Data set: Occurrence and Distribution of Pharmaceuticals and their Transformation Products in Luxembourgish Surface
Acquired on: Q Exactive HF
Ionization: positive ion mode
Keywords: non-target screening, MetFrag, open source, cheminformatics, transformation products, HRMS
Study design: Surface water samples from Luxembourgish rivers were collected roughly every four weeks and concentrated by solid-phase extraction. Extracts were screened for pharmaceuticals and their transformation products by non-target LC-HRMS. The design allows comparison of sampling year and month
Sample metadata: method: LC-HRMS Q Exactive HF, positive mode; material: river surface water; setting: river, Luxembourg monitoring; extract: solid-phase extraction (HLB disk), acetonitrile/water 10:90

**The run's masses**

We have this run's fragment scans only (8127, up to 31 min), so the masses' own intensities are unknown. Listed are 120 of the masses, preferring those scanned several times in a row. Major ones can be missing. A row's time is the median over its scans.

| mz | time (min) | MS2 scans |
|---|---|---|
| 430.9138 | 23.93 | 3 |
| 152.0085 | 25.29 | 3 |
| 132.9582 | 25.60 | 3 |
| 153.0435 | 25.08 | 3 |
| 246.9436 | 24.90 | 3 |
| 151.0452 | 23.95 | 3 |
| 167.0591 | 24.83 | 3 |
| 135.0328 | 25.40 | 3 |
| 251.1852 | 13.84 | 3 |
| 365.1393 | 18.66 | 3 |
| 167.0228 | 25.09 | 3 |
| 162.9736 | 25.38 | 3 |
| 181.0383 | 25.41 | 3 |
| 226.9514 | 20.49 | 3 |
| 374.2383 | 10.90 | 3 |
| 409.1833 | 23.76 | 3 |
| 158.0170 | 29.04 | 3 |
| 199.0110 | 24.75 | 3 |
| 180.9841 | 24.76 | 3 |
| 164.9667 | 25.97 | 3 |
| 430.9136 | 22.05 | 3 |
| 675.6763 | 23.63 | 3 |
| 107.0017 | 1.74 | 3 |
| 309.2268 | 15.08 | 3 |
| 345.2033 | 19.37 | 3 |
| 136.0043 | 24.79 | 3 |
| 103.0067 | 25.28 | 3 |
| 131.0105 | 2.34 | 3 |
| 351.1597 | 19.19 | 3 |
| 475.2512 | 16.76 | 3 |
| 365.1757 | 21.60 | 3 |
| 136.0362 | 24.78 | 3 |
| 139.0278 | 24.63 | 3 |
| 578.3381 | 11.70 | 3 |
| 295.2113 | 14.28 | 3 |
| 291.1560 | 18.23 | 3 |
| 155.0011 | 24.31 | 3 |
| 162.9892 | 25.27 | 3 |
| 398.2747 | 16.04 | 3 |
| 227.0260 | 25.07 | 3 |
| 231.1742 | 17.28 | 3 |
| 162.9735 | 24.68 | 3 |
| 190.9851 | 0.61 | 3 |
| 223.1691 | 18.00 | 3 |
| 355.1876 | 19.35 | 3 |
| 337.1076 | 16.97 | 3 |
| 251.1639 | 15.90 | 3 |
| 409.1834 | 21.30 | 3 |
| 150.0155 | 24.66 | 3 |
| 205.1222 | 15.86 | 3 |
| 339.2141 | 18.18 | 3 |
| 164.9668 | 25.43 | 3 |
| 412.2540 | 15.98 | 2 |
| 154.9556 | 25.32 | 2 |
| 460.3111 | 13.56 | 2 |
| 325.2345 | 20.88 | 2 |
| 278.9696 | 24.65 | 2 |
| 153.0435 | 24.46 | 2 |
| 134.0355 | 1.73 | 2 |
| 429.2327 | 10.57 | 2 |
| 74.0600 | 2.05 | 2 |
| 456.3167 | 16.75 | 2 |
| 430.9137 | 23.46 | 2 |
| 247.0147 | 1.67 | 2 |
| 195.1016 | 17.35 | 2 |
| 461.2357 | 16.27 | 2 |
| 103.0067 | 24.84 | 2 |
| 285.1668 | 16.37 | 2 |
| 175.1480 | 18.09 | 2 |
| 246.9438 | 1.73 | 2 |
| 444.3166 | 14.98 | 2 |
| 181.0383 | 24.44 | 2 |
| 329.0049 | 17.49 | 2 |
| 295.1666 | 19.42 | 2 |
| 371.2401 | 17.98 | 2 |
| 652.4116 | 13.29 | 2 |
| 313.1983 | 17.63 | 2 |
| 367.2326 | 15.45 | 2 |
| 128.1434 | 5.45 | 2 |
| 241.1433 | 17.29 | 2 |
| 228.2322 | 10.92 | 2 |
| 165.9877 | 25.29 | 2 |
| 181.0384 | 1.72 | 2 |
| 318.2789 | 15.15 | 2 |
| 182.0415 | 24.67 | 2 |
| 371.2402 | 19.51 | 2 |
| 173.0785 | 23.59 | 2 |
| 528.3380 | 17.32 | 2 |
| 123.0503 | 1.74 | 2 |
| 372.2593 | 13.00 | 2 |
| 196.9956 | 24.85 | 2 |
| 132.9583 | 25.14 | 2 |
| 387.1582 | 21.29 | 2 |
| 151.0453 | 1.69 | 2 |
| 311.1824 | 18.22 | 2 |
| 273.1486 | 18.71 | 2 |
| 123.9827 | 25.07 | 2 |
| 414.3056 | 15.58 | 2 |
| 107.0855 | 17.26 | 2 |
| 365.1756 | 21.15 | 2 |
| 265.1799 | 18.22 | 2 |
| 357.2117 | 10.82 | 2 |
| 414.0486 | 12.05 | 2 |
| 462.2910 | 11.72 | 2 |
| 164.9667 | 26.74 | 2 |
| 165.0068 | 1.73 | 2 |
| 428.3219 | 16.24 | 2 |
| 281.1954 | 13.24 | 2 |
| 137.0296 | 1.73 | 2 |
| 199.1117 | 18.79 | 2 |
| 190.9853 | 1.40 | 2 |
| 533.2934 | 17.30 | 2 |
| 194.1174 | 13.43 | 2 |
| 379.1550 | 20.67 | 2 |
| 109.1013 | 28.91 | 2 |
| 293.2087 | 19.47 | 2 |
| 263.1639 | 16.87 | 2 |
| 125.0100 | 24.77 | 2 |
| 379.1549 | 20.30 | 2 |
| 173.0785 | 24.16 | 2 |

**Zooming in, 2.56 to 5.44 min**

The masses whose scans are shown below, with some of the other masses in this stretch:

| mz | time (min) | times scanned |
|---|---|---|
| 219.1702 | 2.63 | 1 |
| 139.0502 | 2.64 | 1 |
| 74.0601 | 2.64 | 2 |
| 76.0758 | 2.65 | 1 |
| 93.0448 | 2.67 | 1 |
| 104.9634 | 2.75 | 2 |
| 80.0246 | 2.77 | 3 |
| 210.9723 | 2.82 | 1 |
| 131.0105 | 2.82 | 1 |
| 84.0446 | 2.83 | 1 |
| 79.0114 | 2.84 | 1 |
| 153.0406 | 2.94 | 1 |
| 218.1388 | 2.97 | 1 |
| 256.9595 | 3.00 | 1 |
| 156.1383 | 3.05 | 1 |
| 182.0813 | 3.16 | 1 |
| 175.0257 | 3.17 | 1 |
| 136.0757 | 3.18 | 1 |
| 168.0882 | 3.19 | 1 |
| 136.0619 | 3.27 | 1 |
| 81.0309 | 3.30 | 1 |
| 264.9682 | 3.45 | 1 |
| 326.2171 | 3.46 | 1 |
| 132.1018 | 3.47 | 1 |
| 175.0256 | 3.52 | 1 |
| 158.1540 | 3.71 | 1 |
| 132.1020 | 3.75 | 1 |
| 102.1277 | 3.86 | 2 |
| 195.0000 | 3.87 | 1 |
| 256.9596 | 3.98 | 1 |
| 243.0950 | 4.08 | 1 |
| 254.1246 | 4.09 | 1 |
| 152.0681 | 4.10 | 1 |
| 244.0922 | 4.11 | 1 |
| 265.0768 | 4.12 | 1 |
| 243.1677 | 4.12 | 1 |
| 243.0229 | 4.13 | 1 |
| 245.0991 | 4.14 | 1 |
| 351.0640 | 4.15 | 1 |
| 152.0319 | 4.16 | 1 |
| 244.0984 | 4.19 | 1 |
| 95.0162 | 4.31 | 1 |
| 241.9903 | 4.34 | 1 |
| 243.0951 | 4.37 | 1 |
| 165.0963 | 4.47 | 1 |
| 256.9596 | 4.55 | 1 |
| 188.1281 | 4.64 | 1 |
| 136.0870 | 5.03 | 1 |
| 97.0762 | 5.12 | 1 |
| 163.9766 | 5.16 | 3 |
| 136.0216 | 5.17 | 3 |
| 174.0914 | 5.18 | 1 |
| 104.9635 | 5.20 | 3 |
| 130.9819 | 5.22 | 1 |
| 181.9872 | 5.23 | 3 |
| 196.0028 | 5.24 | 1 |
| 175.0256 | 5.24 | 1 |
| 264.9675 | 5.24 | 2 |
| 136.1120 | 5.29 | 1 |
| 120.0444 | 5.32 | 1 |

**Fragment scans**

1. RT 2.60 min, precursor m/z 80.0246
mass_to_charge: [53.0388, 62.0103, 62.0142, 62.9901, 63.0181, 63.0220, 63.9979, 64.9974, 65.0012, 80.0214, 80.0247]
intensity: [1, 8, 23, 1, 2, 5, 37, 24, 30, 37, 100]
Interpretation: Ion formula C2H7OS+; adduct and structure open. What was isolated is the M+1 isotope of that ion.

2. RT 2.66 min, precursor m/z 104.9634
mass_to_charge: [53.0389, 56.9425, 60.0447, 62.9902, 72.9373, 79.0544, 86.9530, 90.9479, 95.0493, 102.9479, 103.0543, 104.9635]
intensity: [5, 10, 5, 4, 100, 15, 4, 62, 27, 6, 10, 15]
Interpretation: Probably not a sample metabolite as such: iron adduct ion, FeCH5O2+.

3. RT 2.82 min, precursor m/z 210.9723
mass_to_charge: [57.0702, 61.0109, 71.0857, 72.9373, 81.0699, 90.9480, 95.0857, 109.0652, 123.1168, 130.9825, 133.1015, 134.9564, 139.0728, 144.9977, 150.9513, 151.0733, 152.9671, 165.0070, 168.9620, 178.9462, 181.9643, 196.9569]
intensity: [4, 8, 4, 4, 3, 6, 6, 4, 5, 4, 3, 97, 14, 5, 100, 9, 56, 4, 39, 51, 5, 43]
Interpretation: Likely inorganic or metal-containing ion.

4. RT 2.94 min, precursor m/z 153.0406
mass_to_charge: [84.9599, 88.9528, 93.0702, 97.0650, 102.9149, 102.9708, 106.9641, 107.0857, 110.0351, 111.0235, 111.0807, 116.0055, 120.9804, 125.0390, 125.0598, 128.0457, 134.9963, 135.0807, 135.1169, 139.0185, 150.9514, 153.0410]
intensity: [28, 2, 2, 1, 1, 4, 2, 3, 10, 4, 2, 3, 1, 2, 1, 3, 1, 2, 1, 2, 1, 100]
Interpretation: Best ion formula, uncertain: C5H5N4O2+. This spectrum alone may not be enough to confirm it.

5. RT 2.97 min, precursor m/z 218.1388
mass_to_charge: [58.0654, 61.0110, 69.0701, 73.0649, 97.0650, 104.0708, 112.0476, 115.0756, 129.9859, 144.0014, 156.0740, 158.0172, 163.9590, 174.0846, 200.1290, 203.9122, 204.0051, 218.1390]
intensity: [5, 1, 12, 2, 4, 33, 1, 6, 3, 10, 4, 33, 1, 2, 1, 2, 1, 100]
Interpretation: Ion formula C10H20NO4+; adduct and structure open. Class: Carboxylic acids and derivatives.
Assigned peaks: m/z 58.0654 C3H8N+ | m/z 69.0701 C5H9+ | m/z 73.0649 C4H9O+ | m/z 97.0650 C6H9O+ | m/z 104.0708 C4H10NO2+ | m/z 115.0756 C6H11O2+ | m/z 218.1390 precursor

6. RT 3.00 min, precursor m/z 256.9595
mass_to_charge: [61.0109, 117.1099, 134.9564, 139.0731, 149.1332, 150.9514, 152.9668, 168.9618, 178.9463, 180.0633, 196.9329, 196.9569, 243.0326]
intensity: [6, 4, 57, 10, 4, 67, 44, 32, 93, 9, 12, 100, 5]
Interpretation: Likely inorganic or metal-containing ion.

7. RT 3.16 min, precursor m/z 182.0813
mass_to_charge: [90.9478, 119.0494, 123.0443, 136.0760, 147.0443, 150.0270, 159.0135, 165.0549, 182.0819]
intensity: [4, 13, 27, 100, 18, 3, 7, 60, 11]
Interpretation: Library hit: Tyrosine; C9H11NO3; [M+H]+; NC(Cc1ccc(O)cc1)C(=O)O. A positional isomer or stereoisomer could give the same spectrum. Class: Organic acids and derivatives > Carboxylic acids and derivatives.
Assigned peaks: m/z 119.0494 C8H7O+ | m/z 123.0443 C7H7O2+ | m/z 136.0760 C8H10NO+ | m/z 147.0443 C9H7O2+ | m/z 165.0549 C9H9O3+ | m/z 182.0819 precursor

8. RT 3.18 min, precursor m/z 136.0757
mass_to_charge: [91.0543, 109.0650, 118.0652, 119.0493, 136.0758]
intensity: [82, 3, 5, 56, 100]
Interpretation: Ion formula C8H10NO+; adduct and structure open. May be an in-source fragment.
Assigned peaks: m/z 91.0543 C7H7+ | m/z 118.0652 C8H8N+ | m/z 119.0493 C8H7O+ | m/z 136.0758 precursor

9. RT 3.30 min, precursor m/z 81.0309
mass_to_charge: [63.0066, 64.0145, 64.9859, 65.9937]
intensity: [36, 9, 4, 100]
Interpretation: Best ion formula, uncertain: C3H6NaO+. Another ion of the same compound would help confirm this.

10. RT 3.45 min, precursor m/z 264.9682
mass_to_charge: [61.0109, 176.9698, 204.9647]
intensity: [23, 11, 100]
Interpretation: Likely inorganic or metal-containing ion.

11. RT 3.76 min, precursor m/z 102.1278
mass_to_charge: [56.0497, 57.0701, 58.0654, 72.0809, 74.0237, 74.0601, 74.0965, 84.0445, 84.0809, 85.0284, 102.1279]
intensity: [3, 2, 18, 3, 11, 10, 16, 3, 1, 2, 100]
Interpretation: C6H16N+; most likely C6H15N as [M+H]+. No structure assigned. Class: Organonitrogen compounds.
Possible structures for C6H15N [M+H]+ (probability): Triethylamine, CCN(CC)CC: 57% | hexylamine, CCCCCCN: 4% | not listed: 39%
Assigned peaks: m/z 57.0701 C4H9+ | m/z 58.0654 C3H8N+ | m/z 72.0809 C4H10N+ | m/z 74.0965 C4H12N+ | m/z 102.1279 precursor

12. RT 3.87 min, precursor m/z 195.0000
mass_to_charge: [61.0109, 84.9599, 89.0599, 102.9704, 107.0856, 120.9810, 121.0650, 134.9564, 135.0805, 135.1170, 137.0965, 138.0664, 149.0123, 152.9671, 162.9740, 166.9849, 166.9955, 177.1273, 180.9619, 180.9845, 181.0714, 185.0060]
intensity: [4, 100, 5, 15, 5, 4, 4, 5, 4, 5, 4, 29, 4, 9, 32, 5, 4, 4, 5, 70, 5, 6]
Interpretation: Likely inorganic or metal-containing ion.

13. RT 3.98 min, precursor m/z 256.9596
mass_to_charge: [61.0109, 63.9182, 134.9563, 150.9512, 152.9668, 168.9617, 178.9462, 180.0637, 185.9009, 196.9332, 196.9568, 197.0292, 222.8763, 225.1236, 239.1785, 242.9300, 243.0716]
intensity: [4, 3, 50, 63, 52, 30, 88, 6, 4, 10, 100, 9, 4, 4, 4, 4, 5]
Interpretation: Likely inorganic or metal-containing ion.

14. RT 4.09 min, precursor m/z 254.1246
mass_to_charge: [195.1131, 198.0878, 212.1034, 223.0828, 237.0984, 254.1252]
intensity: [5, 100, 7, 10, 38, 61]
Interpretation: C10H16N5O3+; most likely C10H15N5O3 as [M+H]+. No structure assigned.
Assigned peaks: m/z 198.0878 C8H12N3O3+ | m/z 212.1034 C9H14N3O3+ | m/z 223.0828 C9H11N4O3+ | m/z 237.0984 C10H13N4O3+ | m/z 254.1252 precursor

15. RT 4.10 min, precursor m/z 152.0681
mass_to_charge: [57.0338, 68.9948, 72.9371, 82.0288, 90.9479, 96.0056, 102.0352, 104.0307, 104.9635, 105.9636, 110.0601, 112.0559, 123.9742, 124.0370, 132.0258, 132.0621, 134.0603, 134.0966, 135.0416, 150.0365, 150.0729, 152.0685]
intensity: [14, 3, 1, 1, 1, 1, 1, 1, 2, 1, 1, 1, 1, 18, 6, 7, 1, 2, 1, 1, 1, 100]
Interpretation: Ion formula C6H11NNaO2+; adduct and structure open. Another ion of the same compound would help confirm this.
Assigned peaks: m/z 57.0338 C3H5O+ | m/z 68.9948 CH2NaO2+ | m/z 82.0288 C4H4NO+ | m/z 96.0056 C2H3NNaO2+ | m/z 110.0601 C6H8NO+ | m/z 124.0370 C4H7NNaO2+ | m/z 152.0685 precursor

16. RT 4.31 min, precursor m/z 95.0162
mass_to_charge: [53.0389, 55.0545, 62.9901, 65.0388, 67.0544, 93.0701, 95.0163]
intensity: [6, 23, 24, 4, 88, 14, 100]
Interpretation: C2H7O2S+; most likely C2H6O2S as [M+H]+. No structure assigned.

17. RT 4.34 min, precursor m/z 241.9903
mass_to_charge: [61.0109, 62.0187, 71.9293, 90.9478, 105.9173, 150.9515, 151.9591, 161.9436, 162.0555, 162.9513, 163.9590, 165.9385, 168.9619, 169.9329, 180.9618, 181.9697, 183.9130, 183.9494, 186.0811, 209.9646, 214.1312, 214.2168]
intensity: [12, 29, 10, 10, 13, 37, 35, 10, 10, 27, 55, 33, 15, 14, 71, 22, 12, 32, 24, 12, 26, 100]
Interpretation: Likely inorganic or metal-containing ion.

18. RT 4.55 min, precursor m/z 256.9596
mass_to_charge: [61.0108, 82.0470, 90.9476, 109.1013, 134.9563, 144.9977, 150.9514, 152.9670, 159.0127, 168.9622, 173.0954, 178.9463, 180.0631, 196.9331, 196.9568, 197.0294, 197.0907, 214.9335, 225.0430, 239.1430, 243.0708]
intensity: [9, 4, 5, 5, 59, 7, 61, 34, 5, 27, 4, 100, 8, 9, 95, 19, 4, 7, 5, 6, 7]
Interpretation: Likely inorganic or metal-containing ion.

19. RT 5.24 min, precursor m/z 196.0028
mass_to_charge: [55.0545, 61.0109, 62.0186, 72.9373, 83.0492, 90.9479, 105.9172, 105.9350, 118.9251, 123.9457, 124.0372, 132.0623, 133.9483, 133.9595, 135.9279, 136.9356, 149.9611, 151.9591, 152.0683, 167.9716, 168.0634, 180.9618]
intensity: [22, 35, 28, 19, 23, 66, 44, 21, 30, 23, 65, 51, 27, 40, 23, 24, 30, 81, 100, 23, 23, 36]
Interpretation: Likely inorganic or metal-containing ion.

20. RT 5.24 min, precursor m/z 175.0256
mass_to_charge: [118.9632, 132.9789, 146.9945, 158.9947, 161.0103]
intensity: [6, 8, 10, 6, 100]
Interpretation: Probably not a sample metabolite as such: calcium adduct ion, CaC3H12O4Na+.

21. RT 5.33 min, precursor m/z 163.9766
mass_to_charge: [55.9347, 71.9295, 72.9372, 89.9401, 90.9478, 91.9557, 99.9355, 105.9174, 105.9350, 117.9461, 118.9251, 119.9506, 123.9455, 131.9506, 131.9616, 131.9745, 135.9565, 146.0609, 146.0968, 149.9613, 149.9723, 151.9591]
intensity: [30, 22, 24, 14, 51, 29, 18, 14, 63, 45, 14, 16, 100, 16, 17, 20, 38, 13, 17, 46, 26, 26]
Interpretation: Likely inorganic or metal-containing ion.

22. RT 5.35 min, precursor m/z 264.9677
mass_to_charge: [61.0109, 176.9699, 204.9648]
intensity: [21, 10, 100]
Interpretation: Likely inorganic or metal-containing ion.

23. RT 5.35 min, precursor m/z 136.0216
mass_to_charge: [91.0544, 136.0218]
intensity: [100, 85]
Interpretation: Best ion formula, uncertain: C7H6NS+.

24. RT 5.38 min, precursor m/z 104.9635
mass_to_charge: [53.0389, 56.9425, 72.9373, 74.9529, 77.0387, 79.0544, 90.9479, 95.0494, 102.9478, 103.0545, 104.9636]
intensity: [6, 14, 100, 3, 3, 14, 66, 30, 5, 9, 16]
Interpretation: Probably not a sample metabolite as such: iron adduct ion, FeCH5O2+.

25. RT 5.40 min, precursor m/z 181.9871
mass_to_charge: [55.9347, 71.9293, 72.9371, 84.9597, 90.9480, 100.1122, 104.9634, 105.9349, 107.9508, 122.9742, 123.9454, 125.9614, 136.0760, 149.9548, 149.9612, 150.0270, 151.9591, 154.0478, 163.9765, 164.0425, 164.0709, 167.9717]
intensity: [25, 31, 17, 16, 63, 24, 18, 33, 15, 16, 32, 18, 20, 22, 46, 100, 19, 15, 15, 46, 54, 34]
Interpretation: Likely inorganic or metal-containing ion.

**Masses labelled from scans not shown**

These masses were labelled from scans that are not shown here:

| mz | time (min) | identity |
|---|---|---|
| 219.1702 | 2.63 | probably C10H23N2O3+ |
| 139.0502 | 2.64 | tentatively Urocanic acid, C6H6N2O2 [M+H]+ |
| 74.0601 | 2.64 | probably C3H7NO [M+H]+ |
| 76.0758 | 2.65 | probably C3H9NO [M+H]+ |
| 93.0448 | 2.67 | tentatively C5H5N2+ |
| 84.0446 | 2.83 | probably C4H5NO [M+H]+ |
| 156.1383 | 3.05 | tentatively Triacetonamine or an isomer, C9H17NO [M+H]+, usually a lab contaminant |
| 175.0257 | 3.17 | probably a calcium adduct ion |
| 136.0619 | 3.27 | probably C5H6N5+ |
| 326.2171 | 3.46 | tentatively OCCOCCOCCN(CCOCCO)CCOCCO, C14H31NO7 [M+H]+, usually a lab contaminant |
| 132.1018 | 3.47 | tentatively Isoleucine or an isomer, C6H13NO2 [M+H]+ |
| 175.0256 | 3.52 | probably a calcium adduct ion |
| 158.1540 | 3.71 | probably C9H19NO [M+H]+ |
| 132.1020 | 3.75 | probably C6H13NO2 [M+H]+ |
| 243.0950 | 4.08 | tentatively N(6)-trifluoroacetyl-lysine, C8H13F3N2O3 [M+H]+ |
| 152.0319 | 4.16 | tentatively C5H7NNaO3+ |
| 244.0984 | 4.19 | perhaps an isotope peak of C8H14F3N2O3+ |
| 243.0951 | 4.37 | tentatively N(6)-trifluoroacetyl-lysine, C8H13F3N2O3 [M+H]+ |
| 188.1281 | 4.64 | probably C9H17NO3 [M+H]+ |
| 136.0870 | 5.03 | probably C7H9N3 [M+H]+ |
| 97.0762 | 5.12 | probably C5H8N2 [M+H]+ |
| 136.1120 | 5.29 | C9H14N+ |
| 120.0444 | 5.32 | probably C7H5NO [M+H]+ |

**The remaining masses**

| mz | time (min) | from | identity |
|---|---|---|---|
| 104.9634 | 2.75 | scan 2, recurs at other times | probably an iron adduct ion (perhaps background, or a peak's tail) |
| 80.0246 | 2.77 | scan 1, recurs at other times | perhaps an isotope peak of C2H7OS+ (perhaps background, or a peak's tail) |
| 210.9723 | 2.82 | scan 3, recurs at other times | probably an inorganic or metal-containing ion (perhaps background, or a peak's tail) |
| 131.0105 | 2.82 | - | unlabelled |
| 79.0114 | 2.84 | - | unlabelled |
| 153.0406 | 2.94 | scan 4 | tentatively C5H5N4O2+ |
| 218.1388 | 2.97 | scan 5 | C10H20NO4+ |
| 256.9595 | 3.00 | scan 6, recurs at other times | probably an inorganic or metal-containing ion (perhaps background, or a peak's tail) |
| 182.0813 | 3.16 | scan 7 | putatively Tyrosine, C9H11NO3 [M+H]+ |
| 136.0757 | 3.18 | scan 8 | C8H10NO+ |
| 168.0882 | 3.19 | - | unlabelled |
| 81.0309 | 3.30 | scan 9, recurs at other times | tentatively C3H6NaO+ (perhaps background, or a peak's tail) |
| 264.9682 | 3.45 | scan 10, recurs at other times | probably an inorganic or metal-containing ion (perhaps background, or a peak's tail) |
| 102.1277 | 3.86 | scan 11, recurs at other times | probably C6H15N [M+H]+ (perhaps background, or a peak's tail) |
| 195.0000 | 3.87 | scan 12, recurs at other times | probably an inorganic or metal-containing ion (perhaps background, or a peak's tail) |
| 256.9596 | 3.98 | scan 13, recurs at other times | probably an inorganic or metal-containing ion (perhaps background, or a peak's tail) |
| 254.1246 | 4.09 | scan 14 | probably C10H15N5O3 [M+H]+ |
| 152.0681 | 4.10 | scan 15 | probably C6H11NNaO2+ |
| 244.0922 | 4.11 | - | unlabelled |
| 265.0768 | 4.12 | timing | probably [M+Na]+ of the molecule that gives 243.0950 (tentatively N(6)-trifluoroacetyl-lysine) |
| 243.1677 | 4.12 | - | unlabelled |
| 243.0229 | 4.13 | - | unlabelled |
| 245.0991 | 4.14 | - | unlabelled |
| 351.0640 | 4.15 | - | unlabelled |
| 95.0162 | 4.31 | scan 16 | probably C2H6O2S [M+H]+ |
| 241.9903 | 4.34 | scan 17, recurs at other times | probably an inorganic or metal-containing ion (perhaps background, or a peak's tail) |
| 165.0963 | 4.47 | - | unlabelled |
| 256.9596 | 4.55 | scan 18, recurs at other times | probably an inorganic or metal-containing ion (perhaps background, or a peak's tail) |
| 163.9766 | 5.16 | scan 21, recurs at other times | probably an inorganic or metal-containing ion (perhaps background, or a peak's tail) |
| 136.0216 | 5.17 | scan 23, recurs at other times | tentatively C7H6NS+ (perhaps background, or a peak's tail) |
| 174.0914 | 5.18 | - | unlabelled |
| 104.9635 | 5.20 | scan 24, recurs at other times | probably an iron adduct ion (perhaps background, or a peak's tail) |
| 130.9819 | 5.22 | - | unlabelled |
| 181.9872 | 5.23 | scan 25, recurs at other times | probably an inorganic or metal-containing ion (perhaps background, or a peak's tail) |
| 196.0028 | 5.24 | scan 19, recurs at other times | probably an inorganic or metal-containing ion (perhaps background, or a peak's tail) |
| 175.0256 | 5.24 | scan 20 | probably a calcium adduct ion |
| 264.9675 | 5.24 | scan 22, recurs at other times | probably an inorganic or metal-containing ion (perhaps background, or a peak's tail) |

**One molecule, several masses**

- At 4.08 min, 2 masses probably come from one molecule, tentatively N(6)-trifluoroacetyl-lysine (C8H13F3N2O3): 243.0950 [M+H]+ and 265.0768 [M+Na]+.